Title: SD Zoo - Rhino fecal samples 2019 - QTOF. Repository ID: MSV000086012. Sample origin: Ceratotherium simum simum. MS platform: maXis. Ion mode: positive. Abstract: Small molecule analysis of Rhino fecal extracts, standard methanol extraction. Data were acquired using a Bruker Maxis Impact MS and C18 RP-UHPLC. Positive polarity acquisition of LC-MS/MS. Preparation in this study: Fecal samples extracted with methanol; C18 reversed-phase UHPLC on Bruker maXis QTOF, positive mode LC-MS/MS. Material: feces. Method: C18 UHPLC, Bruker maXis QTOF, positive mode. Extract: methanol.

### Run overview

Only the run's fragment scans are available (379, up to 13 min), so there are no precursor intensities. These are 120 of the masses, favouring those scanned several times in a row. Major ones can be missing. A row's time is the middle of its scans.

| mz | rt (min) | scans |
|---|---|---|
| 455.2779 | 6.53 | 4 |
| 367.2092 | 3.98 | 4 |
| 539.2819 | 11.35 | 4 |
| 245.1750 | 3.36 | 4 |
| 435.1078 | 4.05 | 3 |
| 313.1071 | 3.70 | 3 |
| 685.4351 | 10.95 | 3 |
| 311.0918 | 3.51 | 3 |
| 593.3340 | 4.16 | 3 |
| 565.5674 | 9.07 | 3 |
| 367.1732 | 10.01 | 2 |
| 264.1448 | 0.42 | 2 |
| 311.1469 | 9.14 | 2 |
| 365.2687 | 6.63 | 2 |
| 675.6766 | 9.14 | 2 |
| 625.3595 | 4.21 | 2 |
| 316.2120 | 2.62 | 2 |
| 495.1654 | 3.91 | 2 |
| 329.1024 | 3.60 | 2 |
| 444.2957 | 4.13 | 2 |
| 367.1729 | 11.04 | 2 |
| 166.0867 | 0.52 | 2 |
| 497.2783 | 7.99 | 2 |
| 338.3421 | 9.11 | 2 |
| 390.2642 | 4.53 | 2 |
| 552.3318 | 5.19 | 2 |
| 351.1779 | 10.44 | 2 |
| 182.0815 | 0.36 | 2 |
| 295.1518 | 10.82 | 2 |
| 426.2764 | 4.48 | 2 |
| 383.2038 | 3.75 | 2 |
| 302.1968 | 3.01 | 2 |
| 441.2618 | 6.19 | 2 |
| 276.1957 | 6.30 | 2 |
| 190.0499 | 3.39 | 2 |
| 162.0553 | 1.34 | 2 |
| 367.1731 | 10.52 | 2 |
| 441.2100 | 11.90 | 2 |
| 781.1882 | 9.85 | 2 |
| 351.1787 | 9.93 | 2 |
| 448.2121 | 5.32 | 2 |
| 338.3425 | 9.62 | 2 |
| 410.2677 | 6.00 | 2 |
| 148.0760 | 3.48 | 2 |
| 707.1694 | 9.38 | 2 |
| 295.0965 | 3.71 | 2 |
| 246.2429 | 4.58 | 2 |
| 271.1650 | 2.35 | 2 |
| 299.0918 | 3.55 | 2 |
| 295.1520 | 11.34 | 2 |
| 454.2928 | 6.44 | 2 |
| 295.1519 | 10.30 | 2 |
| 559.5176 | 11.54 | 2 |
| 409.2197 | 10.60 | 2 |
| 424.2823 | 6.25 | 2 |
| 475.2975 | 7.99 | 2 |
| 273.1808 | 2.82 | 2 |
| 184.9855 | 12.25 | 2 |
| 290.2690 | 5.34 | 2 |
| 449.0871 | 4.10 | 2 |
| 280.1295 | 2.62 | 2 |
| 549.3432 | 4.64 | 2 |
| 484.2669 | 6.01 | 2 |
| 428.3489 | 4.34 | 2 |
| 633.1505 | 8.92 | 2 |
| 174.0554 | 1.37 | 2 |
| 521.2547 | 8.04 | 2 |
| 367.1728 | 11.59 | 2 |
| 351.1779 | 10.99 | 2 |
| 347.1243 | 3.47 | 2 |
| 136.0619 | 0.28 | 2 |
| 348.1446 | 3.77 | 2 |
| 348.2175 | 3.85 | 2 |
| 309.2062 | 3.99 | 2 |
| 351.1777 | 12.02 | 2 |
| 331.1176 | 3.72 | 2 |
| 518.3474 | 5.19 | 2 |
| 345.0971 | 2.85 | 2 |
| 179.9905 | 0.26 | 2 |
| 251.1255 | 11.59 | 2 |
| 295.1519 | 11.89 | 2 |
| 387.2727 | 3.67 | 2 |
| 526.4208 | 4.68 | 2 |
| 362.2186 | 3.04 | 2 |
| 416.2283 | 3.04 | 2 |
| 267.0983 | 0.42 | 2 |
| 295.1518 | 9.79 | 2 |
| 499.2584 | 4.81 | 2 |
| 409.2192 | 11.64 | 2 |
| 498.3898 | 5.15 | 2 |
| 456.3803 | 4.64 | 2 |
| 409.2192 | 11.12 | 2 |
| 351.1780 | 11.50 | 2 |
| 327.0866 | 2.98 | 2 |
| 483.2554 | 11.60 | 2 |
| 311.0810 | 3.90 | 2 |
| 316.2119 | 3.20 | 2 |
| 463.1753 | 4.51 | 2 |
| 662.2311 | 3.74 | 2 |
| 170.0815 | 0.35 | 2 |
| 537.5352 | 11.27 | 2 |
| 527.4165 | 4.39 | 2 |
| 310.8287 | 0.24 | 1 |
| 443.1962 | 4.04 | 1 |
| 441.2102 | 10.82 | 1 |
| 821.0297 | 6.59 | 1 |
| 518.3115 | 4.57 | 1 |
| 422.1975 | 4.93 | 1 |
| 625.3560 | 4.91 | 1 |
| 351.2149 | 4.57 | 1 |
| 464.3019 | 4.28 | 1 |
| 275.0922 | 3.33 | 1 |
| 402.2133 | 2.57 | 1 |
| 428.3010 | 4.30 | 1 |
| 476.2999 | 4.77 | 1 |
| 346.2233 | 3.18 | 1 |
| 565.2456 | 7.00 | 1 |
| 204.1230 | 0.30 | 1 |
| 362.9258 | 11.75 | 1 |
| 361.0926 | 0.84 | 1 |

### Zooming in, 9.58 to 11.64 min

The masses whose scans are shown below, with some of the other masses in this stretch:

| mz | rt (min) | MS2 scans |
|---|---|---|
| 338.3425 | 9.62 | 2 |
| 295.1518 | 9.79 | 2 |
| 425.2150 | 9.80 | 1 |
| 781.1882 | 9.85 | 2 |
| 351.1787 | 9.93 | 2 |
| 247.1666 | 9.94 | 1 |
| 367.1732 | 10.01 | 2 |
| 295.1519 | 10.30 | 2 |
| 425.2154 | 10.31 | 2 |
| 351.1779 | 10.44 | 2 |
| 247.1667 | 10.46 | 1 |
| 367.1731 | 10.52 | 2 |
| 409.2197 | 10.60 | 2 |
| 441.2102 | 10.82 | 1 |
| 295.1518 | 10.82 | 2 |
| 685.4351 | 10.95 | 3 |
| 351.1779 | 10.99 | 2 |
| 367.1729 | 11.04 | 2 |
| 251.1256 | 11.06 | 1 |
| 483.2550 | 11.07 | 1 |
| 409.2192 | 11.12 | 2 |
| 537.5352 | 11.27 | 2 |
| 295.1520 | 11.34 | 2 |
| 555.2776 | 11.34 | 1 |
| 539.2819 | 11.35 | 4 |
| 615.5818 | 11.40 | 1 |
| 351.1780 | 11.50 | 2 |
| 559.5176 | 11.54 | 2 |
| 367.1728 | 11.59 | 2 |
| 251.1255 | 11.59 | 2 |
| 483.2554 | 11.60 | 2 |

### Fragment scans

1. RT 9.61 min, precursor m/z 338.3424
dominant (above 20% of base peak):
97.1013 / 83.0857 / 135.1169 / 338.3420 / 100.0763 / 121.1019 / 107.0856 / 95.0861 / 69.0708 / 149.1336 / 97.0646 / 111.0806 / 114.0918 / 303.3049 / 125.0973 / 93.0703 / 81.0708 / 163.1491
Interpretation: C22H44NO+; most likely C22H43NO as [M+H]+. No structure assigned. (p = 0.96). Class: Fatty Acyls.
Annotated peaks:
- m/z 69.0708 C5H9+
- m/z 81.0708 C6H9+
- m/z 83.0857 C6H11+
- m/z 93.0703 C7H9+
- m/z 95.0861 C7H11+
- m/z 97.0646 C6H9O+
- m/z 97.1013 C7H13+
- m/z 100.0763 C5H10NO+
- m/z 107.0856 C8H11+
- m/z 111.0806 C7H11O+
- m/z 114.0918 C6H12NO+
- m/z 121.1019 C9H13+
- m/z 125.0973 C8H13O+
- m/z 135.1169 C10H15+
- m/z 149.1336 C11H17+
- m/z 163.1491 C12H19+
- m/z 303.3049 C22H39+ loss of H2O + NH3
- m/z 338.3420 precursor

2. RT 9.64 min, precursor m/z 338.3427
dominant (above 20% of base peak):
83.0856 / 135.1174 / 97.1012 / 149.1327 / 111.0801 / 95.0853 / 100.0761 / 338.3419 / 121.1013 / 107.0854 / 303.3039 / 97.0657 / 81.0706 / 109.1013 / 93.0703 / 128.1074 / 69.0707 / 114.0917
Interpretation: C22H44NO+; most likely C22H43NO as [M+H]+. No structure assigned. (p = 0.96).
Annotated peaks:
- m/z 69.0707 C5H9+
- m/z 81.0706 C6H9+
- m/z 83.0856 C6H11+
- m/z 93.0703 C7H9+
- m/z 95.0853 C7H11+
- m/z 97.0657 C6H9O+
- m/z 97.1012 C7H13+
- m/z 100.0761 C5H10NO+
- m/z 107.0854 C8H11+
- m/z 109.1013 C8H13+
- m/z 111.0801 C7H11O+
- m/z 114.0917 C6H12NO+
- m/z 121.1013 C9H13+
- m/z 128.1074 C7H14NO+
- m/z 135.1174 C10H15+
- m/z 149.1327 C11H17+
- m/z 303.3039 C22H39+ loss of H2O + NH3
- m/z 338.3419 precursor

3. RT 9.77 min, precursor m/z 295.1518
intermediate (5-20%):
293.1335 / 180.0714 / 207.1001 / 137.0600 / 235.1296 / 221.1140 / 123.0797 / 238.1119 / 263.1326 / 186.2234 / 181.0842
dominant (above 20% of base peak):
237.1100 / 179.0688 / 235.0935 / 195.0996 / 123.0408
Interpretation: Best ion formula, uncertain: C14H24NaO5+. (p = 0.80).
Annotated peaks:
- m/z 123.0797 C8H11O+ loss of C6H13NaO4
- m/z 137.0600 C8H9O2+
- m/z 179.0688 C8H12NaO3+ loss of C6H12O2
- m/z 181.0842 C8H14NaO3+ loss of C6H10O2
- m/z 195.0996 C9H16NaO3+ loss of C5H8O2
- m/z 207.1001 C10H16NaO3+ loss of C4H8O2
- m/z 221.1140 C11H18NaO3+ loss of C3H6O2
- m/z 235.0935 C11H16NaO4+ loss of C3H8O
- m/z 235.1296 C12H20NaO3+ loss of C2H4O2
- m/z 237.1100 C11H18NaO4+ loss of C3H6O
Chance of each structure for C14H24O5 [M+Na]+:
- 1,2-bis[(4S)-2,2-dimethyl-1,3-dioxolan-4-yl]but-3-en-2-ol, C=CC(O)(CC1COC(C)(C)O1)C1COC(C)(C)O1 (0.16)
- none of these (0.84)

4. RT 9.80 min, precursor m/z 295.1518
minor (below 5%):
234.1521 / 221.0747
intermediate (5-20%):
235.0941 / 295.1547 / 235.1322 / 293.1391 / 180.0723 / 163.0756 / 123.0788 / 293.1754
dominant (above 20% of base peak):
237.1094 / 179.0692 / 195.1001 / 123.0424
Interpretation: Best ion formula, uncertain: C14H24NaO5+. (p = 0.80).
Annotated peaks:
- m/z 123.0424 C5H8NaO2+ loss of C9H16O3
- m/z 123.0788 C6H12NaO+ loss of C8H12O4
- m/z 179.0692 C8H12NaO3+ loss of C6H12O2
- m/z 195.1001 C9H16NaO3+ loss of C5H8O2
- m/z 235.0941 C11H16NaO4+ loss of C3H8O
- m/z 237.1094 C11H18NaO4+ loss of C3H6O
- m/z 295.1547 precursor
Chance of each structure for C14H24O5 [M+Na]+:
- 1,2-bis[(4S)-2,2-dimethyl-1,3-dioxolan-4-yl]but-3-en-2-ol, C=CC(O)(CC1COC(C)(C)O1)C1COC(C)(C)O1 (0.16)
- none of these (0.84)

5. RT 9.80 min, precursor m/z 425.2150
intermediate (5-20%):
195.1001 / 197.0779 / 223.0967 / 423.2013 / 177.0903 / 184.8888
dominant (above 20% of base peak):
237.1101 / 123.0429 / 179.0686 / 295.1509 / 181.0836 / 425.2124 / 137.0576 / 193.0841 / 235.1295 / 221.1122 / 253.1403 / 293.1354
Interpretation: C20H34NaO8+; most likely C20H34O8 as [M+Na]+. No structure assigned. (p = 0.90).
Annotated peaks:
- m/z 123.0429 C5H8NaO2+
- m/z 137.0576 C6H10NaO2+
- m/z 177.0903 C11H13O2+
- m/z 179.0686 C8H12NaO3+
- m/z 181.0836 C8H14NaO3+
- m/z 193.0841 C9H14NaO3+
- m/z 195.1001 C9H16NaO3+
- m/z 197.0779 C8H14NaO4+
- m/z 223.0967 C12H15O4+
- m/z 235.1295 C12H20NaO3+ loss of C8H14O5
- m/z 237.1101 C11H18NaO4+ loss of C9H16O4
- m/z 253.1403 C12H22NaO4+ loss of C8H12O4
- m/z 293.1354 C14H22NaO5+ loss of C6H12O3
- m/z 295.1509 C14H24NaO5+ loss of C6H10O3
- m/z 425.2124 precursor

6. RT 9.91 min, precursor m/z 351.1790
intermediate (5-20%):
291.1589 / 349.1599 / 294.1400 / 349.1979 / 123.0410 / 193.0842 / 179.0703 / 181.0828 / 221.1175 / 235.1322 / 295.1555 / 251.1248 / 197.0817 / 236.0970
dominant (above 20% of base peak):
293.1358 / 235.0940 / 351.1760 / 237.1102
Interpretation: C17H28NaO6+; most likely C17H28O6 as [M+Na]+. No structure assigned. (p = 0.84).
Annotated peaks:
- m/z 123.0410 C5H8NaO2+
- m/z 179.0703 C10H11O3+
- m/z 181.0828 C8H14NaO3+ loss of C9H14O3
- m/z 193.0842 C9H14NaO3+ loss of C8H14O3
- m/z 197.0817 C10H13O4+ loss of C7H15NaO2
- m/z 221.1175 C13H17O3+
- m/z 235.0940 C11H16NaO4+ loss of C6H12O2
- m/z 237.1102 C11H18NaO4+ loss of C6H10O2
- m/z 251.1248 C12H20NaO4+ loss of C5H8O2
- m/z 293.1358 C14H22NaO5+ loss of C3H6O
- m/z 295.1555 C16H23O5+
- m/z 351.1760 precursor

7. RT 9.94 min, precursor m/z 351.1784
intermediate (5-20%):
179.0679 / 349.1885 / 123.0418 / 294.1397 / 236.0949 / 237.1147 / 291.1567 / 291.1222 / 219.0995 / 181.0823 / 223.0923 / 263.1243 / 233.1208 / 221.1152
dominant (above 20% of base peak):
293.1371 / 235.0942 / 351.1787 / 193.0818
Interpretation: C17H28NaO6+; most likely C17H28O6 as [M+Na]+. No structure assigned. (p = 0.85).
Annotated peaks:
- m/z 123.0418 C5H8NaO2+
- m/z 179.0679 C8H12NaO3+ loss of C9H16O3
- m/z 219.0995 C11H16NaO3+ loss of C6H12O3
- m/z 221.1152 C11H18NaO3+ loss of C6H10O3
- m/z 235.0942 C11H16NaO4+ loss of C6H12O2
- m/z 263.1243 C13H20NaO4+ loss of C4H8O2
- m/z 291.1222 C14H20NaO5+ loss of C3H8O
- m/z 291.1567 C15H24NaO4+ loss of C2H4O2
- m/z 293.1371 C14H22NaO5+ loss of C3H6O
- m/z 351.1787 precursor

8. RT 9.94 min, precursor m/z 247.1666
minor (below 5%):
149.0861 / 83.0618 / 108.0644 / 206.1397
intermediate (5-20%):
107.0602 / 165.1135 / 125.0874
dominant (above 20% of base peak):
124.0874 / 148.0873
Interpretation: Best ion formula, uncertain: C12H19N6+. (p = 0.74).
Annotated peaks:
- m/z 107.0602 C6H7N2+ loss of C6H12N4
- m/z 124.0874 C6H10N3+ loss of C6H9N3
- m/z 148.0873 C8H10N3+ loss of C4H9N3
- m/z 165.1135 C8H13N4+ loss of C4H6N2

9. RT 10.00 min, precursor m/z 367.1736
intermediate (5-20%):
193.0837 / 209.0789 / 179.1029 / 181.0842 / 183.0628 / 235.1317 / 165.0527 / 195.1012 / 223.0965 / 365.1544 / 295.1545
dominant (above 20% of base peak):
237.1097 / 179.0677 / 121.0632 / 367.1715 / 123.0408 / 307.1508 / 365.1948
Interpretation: C17H28NaO7+; most likely C17H28O7 as [M+Na]+. No structure assigned. This scan alone may not settle the call. (p = 0.73).
Annotated peaks:
- m/z 121.0632 C6H10NaO+
- m/z 165.0527 C7H10NaO3+
- m/z 179.0677 C8H12NaO3+ loss of C9H16O4
- m/z 181.0842 C8H14NaO3+ loss of C9H14O4
- m/z 183.0628 C7H12NaO4+ loss of C10H16O3
- m/z 193.0837 C9H14NaO3+ loss of C8H14O4
- m/z 195.1012 C11H15O3+ loss of C6H13NaO4
- m/z 209.0789 C9H14NaO4+ loss of C8H14O3
- m/z 223.0965 C12H15O4+
- m/z 235.1317 C12H20NaO3+ loss of C5H8O4
- m/z 237.1097 C11H18NaO4+ loss of C6H10O3
- m/z 295.1545 C16H23O5+
- m/z 307.1508 C15H24NaO5+ loss of C2H4O2
- m/z 367.1715 precursor

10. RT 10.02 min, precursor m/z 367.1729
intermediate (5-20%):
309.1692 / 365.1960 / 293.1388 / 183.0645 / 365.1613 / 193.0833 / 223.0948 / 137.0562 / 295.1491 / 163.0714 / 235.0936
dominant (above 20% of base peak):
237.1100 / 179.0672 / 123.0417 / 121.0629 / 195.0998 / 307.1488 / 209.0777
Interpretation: C17H28NaO7+; most likely C17H28O7 as [M+Na]+. No structure assigned. This scan alone may not settle the call. (p = 0.74).
Annotated peaks:
- m/z 121.0629 C6H10NaO+
- m/z 123.0417 C5H8NaO2+
- m/z 179.0672 C8H12NaO3+ loss of C9H16O4
- m/z 183.0645 C9H11O4+ loss of C8H17NaO3
- m/z 193.0833 C9H14NaO3+ loss of C8H14O4
- m/z 195.0998 C9H16NaO3+ loss of C8H12O4
- m/z 209.0777 C9H14NaO4+ loss of C8H14O3
- m/z 223.0948 C10H16NaO4+ loss of C7H12O3
- m/z 235.0936 C11H16NaO4+ loss of C6H12O3
- m/z 237.1100 C11H18NaO4+ loss of C6H10O3
- m/z 293.1388 C16H21O5+

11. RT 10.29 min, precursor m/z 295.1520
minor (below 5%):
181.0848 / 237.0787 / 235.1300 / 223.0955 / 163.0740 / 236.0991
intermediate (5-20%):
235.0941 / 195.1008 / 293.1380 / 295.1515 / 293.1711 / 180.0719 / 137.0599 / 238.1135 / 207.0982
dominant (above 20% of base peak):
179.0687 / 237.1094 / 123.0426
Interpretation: Best ion formula, uncertain: C14H24NaO5+. (p = 0.80).
Annotated peaks:
- m/z 123.0426 C5H8NaO2+ loss of C9H16O3
- m/z 137.0599 C8H9O2+
- m/z 179.0687 C8H12NaO3+ loss of C6H12O2
- m/z 181.0848 C8H14NaO3+ loss of C6H10O2
- m/z 235.0941 C11H16NaO4+ loss of C3H8O
- m/z 237.1094 C11H18NaO4+ loss of C3H6O
- m/z 295.1515 precursor
Chance of each structure for C14H24O5 [M+Na]+:
- 1,2-bis[(4S)-2,2-dimethyl-1,3-dioxolan-4-yl]but-3-en-2-ol, C=CC(O)(CC1COC(C)(C)O1)C1COC(C)(C)O1 (0.16)
- none of these (0.84)

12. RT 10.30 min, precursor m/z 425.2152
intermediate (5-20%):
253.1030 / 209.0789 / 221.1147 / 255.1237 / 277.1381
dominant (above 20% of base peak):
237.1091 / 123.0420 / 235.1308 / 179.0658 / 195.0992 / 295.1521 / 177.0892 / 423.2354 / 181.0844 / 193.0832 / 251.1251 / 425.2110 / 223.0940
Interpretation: C20H34NaO8+; most likely C20H34O8 as [M+Na]+. No structure assigned. (p = 0.90).
Annotated peaks:
- m/z 123.0420 C5H8NaO2+
- m/z 177.0892 C9H14NaO2+
- m/z 181.0844 C8H14NaO3+
- m/z 193.0832 C9H14NaO3+
- m/z 195.0992 C9H16NaO3+
- m/z 209.0789 C9H14NaO4+
- m/z 221.1147 C11H18NaO3+
- m/z 223.0940 C10H16NaO4+
- m/z 235.1308 C12H20NaO3+ loss of C8H14O5
- m/z 237.1091 C11H18NaO4+ loss of C9H16O4
- m/z 251.1251 C12H20NaO4+ loss of C8H14O4
- m/z 255.1237 C13H19O5+ loss of C7H15NaO3
- m/z 295.1521 C14H24NaO5+ loss of C6H10O3
- m/z 425.2110 precursor

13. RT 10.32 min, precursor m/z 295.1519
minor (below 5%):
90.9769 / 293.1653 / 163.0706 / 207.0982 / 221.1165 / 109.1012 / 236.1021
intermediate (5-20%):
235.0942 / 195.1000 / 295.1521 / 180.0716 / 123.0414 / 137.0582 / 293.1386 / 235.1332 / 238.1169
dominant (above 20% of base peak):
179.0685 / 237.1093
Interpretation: Best ion formula, uncertain: C14H24NaO5+. (p = 0.80).
Annotated peaks:
- m/z 123.0414 C5H8NaO2+ loss of C9H16O3
- m/z 137.0582 C6H10NaO2+ loss of C8H14O3
- m/z 179.0685 C8H12NaO3+ loss of C6H12O2
- m/z 195.1000 C9H16NaO3+ loss of C5H8O2
- m/z 235.0942 C11H16NaO4+ loss of C3H8O
- m/z 235.1332 C14H19O3+
- m/z 237.1093 C11H18NaO4+ loss of C3H6O
- m/z 295.1521 precursor
Chance of each structure for C14H24O5 [M+Na]+:
- 1,2-bis[(4S)-2,2-dimethyl-1,3-dioxolan-4-yl]but-3-en-2-ol, C=CC(O)(CC1COC(C)(C)O1)C1COC(C)(C)O1 (0.16)
- none of these (0.84)

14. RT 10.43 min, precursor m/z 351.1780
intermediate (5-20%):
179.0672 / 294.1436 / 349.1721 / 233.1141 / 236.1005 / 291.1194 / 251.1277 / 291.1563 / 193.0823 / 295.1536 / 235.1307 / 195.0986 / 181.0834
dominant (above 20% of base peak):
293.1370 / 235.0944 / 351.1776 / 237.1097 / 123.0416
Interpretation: C17H28NaO6+; most likely C17H28O6 as [M+Na]+. No structure assigned. (p = 0.83).
Annotated peaks:
- m/z 123.0416 C5H8NaO2+
- m/z 179.0672 C8H12NaO3+ loss of C9H16O3
- m/z 181.0834 C8H14NaO3+ loss of C9H14O3
- m/z 195.0986 C9H16NaO3+ loss of C8H12O3
- m/z 233.1141 C12H18NaO3+ loss of C5H10O3
- m/z 235.0944 C11H16NaO4+ loss of C6H12O2
- m/z 235.1307 C12H20NaO3+ loss of C5H8O3
- m/z 237.1097 C11H18NaO4+ loss of C6H10O2
- m/z 251.1277 C14H19O4+
- m/z 291.1194 C14H20NaO5+ loss of C3H8O
- m/z 291.1563 C15H24NaO4+ loss of C2H4O2
- m/z 293.1370 C14H22NaO5+ loss of C3H6O
- m/z 351.1776 precursor

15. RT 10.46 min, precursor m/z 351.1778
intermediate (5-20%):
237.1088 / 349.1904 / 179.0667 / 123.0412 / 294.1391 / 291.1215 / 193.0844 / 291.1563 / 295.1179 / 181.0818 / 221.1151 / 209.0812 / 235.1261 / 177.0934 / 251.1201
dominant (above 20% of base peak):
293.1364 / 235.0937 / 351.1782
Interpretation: C17H28NaO6+; most likely C17H28O6 as [M+Na]+. No structure assigned. (p = 0.84).
Annotated peaks:
- m/z 123.0412 C5H8NaO2+
- m/z 193.0844 C9H14NaO3+ loss of C8H14O3
- m/z 209.0812 C11H13O4+
- m/z 221.1151 C11H18NaO3+ loss of C6H10O3
- m/z 235.0937 C11H16NaO4+ loss of C6H12O2
- m/z 237.1088 C11H18NaO4+ loss of C6H10O2
- m/z 291.1215 C14H20NaO5+ loss of C3H8O
- m/z 291.1563 C15H24NaO4+ loss of C2H4O2
- m/z 293.1364 C14H22NaO5+ loss of C3H6O
- m/z 351.1782 precursor

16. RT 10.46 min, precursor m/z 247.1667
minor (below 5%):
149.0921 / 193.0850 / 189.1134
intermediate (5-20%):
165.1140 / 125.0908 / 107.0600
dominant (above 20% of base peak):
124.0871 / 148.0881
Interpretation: Best ion formula, uncertain: C12H19N6+. (p = 0.74).
Annotated peaks:
- m/z 107.0600 C6H7N2+ loss of C6H12N4
- m/z 124.0871 C6H10N3+ loss of C6H9N3
- m/z 148.0881 C8H10N3+ loss of C4H9N3
- m/z 165.1140 C8H13N4+ loss of C4H6N2

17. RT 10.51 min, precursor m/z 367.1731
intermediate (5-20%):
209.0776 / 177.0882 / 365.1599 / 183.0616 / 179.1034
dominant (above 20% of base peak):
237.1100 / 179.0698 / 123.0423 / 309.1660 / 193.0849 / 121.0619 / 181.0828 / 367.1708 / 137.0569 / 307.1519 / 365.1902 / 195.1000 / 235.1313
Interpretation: C17H28NaO7+; most likely C17H28O7 as [M+Na]+. No structure assigned. This scan alone may not settle the call. (p = 0.77).
Annotated peaks:
- m/z 121.0619 C6H10NaO+
- m/z 123.0423 C5H8NaO2+
- m/z 137.0569 C6H10NaO2+
- m/z 177.0882 C9H14NaO2+ loss of C8H14O5
- m/z 179.0698 C10H11O3+
- m/z 181.0828 C8H14NaO3+ loss of C9H14O4
- m/z 193.0849 C9H14NaO3+ loss of C8H14O4
- m/z 195.1000 C9H16NaO3+ loss of C8H12O4
- m/z 209.0776 C9H14NaO4+ loss of C8H14O3
- m/z 235.1313 C12H20NaO3+ loss of C5H8O4
- m/z 237.1100 C11H18NaO4+ loss of C6H10O3
- m/z 307.1519 C15H24NaO5+ loss of C2H4O2
- m/z 309.1660 C15H26NaO5+ loss of C2H2O2
- m/z 367.1708 precursor

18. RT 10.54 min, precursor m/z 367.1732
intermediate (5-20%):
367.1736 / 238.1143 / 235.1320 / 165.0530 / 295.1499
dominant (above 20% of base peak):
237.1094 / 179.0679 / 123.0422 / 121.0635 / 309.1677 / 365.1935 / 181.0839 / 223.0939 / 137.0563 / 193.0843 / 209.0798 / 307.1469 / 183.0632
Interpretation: C17H28NaO7+; most likely C17H28O7 as [M+Na]+. No structure assigned. This scan alone may not settle the call. (p = 0.76).
Annotated peaks:
- m/z 121.0635 C6H10NaO+
- m/z 123.0422 C5H8NaO2+
- m/z 165.0530 C7H10NaO3+
- m/z 179.0679 C8H12NaO3+ loss of C9H16O4
- m/z 181.0839 C8H14NaO3+ loss of C9H14O4
- m/z 183.0632 C7H12NaO4+ loss of C10H16O3
- m/z 193.0843 C9H14NaO3+ loss of C8H14O4
- m/z 209.0798 C9H14NaO4+ loss of C8H14O3
- m/z 223.0939 C10H16NaO4+ loss of C7H12O3
- m/z 235.1320 C12H20NaO3+ loss of C5H8O4
- m/z 237.1094 C11H18NaO4+ loss of C6H10O3
- m/z 309.1677 C15H26NaO5+ loss of C2H2O2
- m/z 367.1736 precursor

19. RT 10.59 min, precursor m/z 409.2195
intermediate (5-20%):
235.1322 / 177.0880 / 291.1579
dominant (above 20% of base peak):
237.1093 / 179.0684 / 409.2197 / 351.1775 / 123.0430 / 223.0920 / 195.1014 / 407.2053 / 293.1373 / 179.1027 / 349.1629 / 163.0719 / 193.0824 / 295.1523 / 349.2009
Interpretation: Formula: undetermined. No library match.

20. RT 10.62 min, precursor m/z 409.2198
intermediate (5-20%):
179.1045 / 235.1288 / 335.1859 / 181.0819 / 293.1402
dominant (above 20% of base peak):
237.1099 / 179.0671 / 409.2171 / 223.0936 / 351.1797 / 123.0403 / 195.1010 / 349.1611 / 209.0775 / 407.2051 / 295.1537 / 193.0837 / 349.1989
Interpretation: Losses from the precursor: C2H4O2 to 349.1989. Formula: undetermined. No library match.

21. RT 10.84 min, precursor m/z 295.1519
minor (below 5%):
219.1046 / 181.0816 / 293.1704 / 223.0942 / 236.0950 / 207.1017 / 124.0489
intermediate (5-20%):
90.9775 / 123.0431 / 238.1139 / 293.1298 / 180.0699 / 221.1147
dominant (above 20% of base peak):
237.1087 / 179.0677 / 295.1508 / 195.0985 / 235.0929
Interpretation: Best ion formula, uncertain: C14H24NaO5+. This scan alone may not settle the call.

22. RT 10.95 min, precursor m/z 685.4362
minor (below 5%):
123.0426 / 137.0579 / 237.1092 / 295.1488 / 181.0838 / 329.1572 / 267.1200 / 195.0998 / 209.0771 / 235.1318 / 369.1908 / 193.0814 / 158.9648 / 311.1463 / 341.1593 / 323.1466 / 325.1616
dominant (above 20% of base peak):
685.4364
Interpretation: Best ion formula, uncertain: C42H63NaO4P+. This ion alone may not settle the call.

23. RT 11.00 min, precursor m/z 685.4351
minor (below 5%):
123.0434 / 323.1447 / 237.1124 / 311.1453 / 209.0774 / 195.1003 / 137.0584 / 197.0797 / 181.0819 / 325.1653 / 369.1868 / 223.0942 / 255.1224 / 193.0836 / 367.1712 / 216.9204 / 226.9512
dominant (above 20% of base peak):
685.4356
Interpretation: Best ion formula, uncertain: C42H63NaO4P+. This ion alone may not settle the call.

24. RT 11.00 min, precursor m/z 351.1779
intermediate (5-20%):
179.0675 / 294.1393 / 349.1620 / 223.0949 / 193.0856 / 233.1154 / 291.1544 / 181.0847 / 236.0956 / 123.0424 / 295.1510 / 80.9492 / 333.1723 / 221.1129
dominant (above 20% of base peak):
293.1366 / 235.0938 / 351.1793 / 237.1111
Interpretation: C17H28NaO6+; most likely C17H28O6 as [M+Na]+. No structure assigned. (p = 0.83).
Annotated peaks:
- m/z 123.0424 C5H8NaO2+
- m/z 179.0675 C8H12NaO3+ loss of C9H16O3
- m/z 181.0847 C8H14NaO3+ loss of C9H14O3
- m/z 193.0856 C11H13O3+
- m/z 223.0949 C10H16NaO4+ loss of C7H12O2
- m/z 233.1154 C12H18NaO3+ loss of C5H10O3
- m/z 235.0938 C11H16NaO4+ loss of C6H12O2
- m/z 237.1111 C11H18NaO4+ loss of C6H10O2
- m/z 293.1366 C14H22NaO5+ loss of C3H6O
- m/z 295.1510 C14H24NaO5+ loss of C3H4O
- m/z 351.1793 precursor

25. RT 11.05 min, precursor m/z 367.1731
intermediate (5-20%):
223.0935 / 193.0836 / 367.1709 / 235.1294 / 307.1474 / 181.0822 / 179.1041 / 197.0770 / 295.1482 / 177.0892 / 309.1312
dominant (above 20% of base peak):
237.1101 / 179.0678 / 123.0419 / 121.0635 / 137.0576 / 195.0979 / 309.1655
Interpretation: C17H28NaO7+; most likely C17H28O7 as [M+Na]+. No structure assigned. This scan alone may not settle the call. (p = 0.75).
Annotated peaks:
- m/z 121.0635 C6H10NaO+
- m/z 123.0419 C5H8NaO2+
- m/z 137.0576 C6H10NaO2+
- m/z 177.0892 C9H14NaO2+ loss of C8H14O5
- m/z 179.0678 C8H12NaO3+ loss of C9H16O4
- m/z 179.1041 C9H16NaO2+ loss of C8H12O5
- m/z 193.0836 C9H14NaO3+ loss of C8H14O4
- m/z 223.0935 C10H16NaO4+ loss of C7H12O3
- m/z 237.1101 C11H18NaO4+ loss of C6H10O3
- m/z 309.1312 C14H22NaO6+ loss of C3H6O
- m/z 367.1709 precursor

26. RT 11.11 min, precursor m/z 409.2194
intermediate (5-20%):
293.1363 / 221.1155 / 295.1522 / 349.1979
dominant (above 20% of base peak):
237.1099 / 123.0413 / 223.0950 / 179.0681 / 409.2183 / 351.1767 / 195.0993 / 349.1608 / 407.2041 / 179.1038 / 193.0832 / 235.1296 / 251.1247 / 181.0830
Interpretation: Losses from the precursor: C2H4O2 to 349.1979. Formula candidates: C20H34NaO7+, score 0.10. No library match.

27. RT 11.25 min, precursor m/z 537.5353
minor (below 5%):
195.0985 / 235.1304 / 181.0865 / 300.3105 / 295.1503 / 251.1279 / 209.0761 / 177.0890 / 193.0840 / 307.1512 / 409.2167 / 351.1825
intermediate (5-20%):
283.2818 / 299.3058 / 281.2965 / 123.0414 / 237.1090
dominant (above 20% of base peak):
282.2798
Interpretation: C34H69N2O2+; most likely C34H68N2O2 as [M+H]+. No structure assigned. This scan alone may not settle the call. (p = 0.74).
Annotated peaks:
- m/z 281.2965 C18H37N2+
- m/z 282.2798 C18H36NO+
- m/z 299.3058 C18H39N2O+
Chance of each structure for C34H68N2O2 [M+H]+:
- N-[2-(hexadecanoylamino)ethyl]hexadecanamide, CCCCCCCCCCCCCCCC(=O)NCCNC(=O)CCCCCCCCCCCCCCC (0.16)
- 2-hexyl-N-[2-(2-hexyldecanoylamino)ethyl]decanamide, CCCCCCCCC(CCCCCC)C(=O)NCCNC(=O)C(CCCCCC)CCCCCCCC (0.03)
- none of these (0.81)

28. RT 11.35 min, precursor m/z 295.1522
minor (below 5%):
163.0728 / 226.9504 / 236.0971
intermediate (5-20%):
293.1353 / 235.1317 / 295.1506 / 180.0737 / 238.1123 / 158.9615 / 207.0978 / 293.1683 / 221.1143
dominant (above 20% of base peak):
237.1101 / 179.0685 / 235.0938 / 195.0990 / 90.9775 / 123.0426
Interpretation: Best ion formula, uncertain: C14H24NaO5+. (p = 0.80).
Annotated peaks:
- m/z 123.0426 C5H8NaO2+ loss of C9H16O3
- m/z 163.0728 C8H12NaO2+ loss of C6H12O3
- m/z 179.0685 C8H12NaO3+ loss of C6H12O2
- m/z 195.0990 C9H16NaO3+ loss of C5H8O2
- m/z 221.1143 C11H18NaO3+ loss of C3H6O2
- m/z 235.0938 C11H16NaO4+ loss of C3H8O
- m/z 235.1317 C12H20NaO3+ loss of C2H4O2
- m/z 237.1101 C11H18NaO4+ loss of C3H6O
- m/z 295.1506 precursor
Chance of each structure for C14H24O5 [M+Na]+:
- 1,2-bis[(4S)-2,2-dimethyl-1,3-dioxolan-4-yl]but-3-en-2-ol, C=CC(O)(CC1COC(C)(C)O1)C1COC(C)(C)O1 (0.16)
- none of these (0.84)

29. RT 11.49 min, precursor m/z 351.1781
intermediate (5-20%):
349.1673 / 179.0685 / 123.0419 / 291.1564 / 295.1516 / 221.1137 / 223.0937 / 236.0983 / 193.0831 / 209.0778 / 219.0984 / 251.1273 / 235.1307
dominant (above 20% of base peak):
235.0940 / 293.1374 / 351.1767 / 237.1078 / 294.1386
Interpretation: C17H28NaO6+; most likely C17H28O6 as [M+Na]+. No structure assigned. (p = 0.84).
Annotated peaks:
- m/z 123.0419 C5H8NaO2+
- m/z 179.0685 C8H12NaO3+ loss of C9H16O3
- m/z 193.0831 C9H14NaO3+ loss of C8H14O3
- m/z 209.0778 C9H14NaO4+ loss of C8H14O2
- m/z 219.0984 C11H16NaO3+ loss of C6H12O3
- m/z 223.0937 C10H16NaO4+ loss of C7H12O2
- m/z 235.0940 C11H16NaO4+ loss of C6H12O2
- m/z 235.1307 C12H20NaO3+ loss of C5H8O3
- m/z 291.1564 C15H24NaO4+ loss of C2H4O2
- m/z 295.1516 C14H24NaO5+ loss of C3H4O
- m/z 351.1767 precursor

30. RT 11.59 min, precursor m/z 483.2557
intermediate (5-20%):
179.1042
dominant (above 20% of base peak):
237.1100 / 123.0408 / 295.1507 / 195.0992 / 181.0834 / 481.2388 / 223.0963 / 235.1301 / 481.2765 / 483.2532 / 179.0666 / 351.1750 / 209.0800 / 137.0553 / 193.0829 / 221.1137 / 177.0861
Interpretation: Formula: undetermined. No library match.

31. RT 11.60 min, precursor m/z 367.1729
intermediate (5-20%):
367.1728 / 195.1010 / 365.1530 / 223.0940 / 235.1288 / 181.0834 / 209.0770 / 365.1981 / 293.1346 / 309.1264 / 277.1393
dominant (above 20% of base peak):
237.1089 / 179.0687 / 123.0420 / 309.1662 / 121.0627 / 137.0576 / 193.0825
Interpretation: C17H28NaO7+; most likely C17H28O7 as [M+Na]+. No structure assigned. This scan alone may not settle the call. (p = 0.71).
Annotated peaks:
- m/z 121.0627 C6H10NaO+
- m/z 123.0420 C5H8NaO2+
- m/z 137.0576 C6H10NaO2+
- m/z 179.0687 C8H12NaO3+ loss of C9H16O4
- m/z 181.0834 C8H14NaO3+ loss of C9H14O4
- m/z 195.1010 C11H15O3+ loss of C6H13NaO4
- m/z 223.0940 C10H16NaO4+ loss of C7H12O3
- m/z 237.1089 C11H18NaO4+ loss of C6H10O3
- m/z 309.1662 C15H26NaO5+ loss of C2H2O2
- m/z 367.1728 precursor

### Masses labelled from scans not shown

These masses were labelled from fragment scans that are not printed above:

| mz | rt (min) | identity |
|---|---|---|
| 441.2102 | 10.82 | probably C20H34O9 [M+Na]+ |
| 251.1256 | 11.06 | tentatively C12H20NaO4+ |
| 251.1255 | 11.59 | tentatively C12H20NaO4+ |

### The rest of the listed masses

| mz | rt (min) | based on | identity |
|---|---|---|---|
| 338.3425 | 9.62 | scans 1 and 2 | probably C22H43NO [M+H]+ |
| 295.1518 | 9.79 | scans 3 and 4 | tentatively C14H24NaO5+ |
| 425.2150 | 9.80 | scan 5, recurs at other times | probably C20H34O8 [M+Na]+ (perhaps background, or a peak's tail) |
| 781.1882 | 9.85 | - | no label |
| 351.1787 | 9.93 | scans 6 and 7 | probably C17H28O6 [M+Na]+ |
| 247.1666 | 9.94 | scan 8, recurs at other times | tentatively C12H19N6+ (perhaps background, or a peak's tail) |
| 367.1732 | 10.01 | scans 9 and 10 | probably C17H28O7 [M+Na]+ |
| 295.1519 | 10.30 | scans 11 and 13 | tentatively C14H24NaO5+ |
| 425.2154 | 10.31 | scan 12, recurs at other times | probably C20H34O8 [M+Na]+ (perhaps background, or a peak's tail) |
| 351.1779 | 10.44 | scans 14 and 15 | probably C17H28O6 [M+Na]+ |
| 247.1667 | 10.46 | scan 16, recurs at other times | tentatively C12H19N6+ (perhaps background, or a peak's tail) |
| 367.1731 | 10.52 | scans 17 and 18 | probably C17H28O7 [M+Na]+ |
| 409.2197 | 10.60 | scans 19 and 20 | no label |
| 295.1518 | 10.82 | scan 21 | tentatively C14H24NaO5+ |
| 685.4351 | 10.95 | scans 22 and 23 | tentatively C42H63NaO4P+ |
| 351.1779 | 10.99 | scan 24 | probably C17H28O6 [M+Na]+ |
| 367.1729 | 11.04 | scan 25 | probably C17H28O7 [M+Na]+ |
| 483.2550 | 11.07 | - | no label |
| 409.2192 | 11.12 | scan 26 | no label |
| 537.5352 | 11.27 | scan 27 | probably C34H68N2O2 [M+H]+ |
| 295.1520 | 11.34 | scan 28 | tentatively C14H24NaO5+ |
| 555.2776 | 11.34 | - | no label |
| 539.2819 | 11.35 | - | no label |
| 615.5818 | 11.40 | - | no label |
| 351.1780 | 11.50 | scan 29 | probably C17H28O6 [M+Na]+ |
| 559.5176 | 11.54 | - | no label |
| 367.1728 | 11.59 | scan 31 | probably C17H28O7 [M+Na]+ |
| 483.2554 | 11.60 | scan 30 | no label |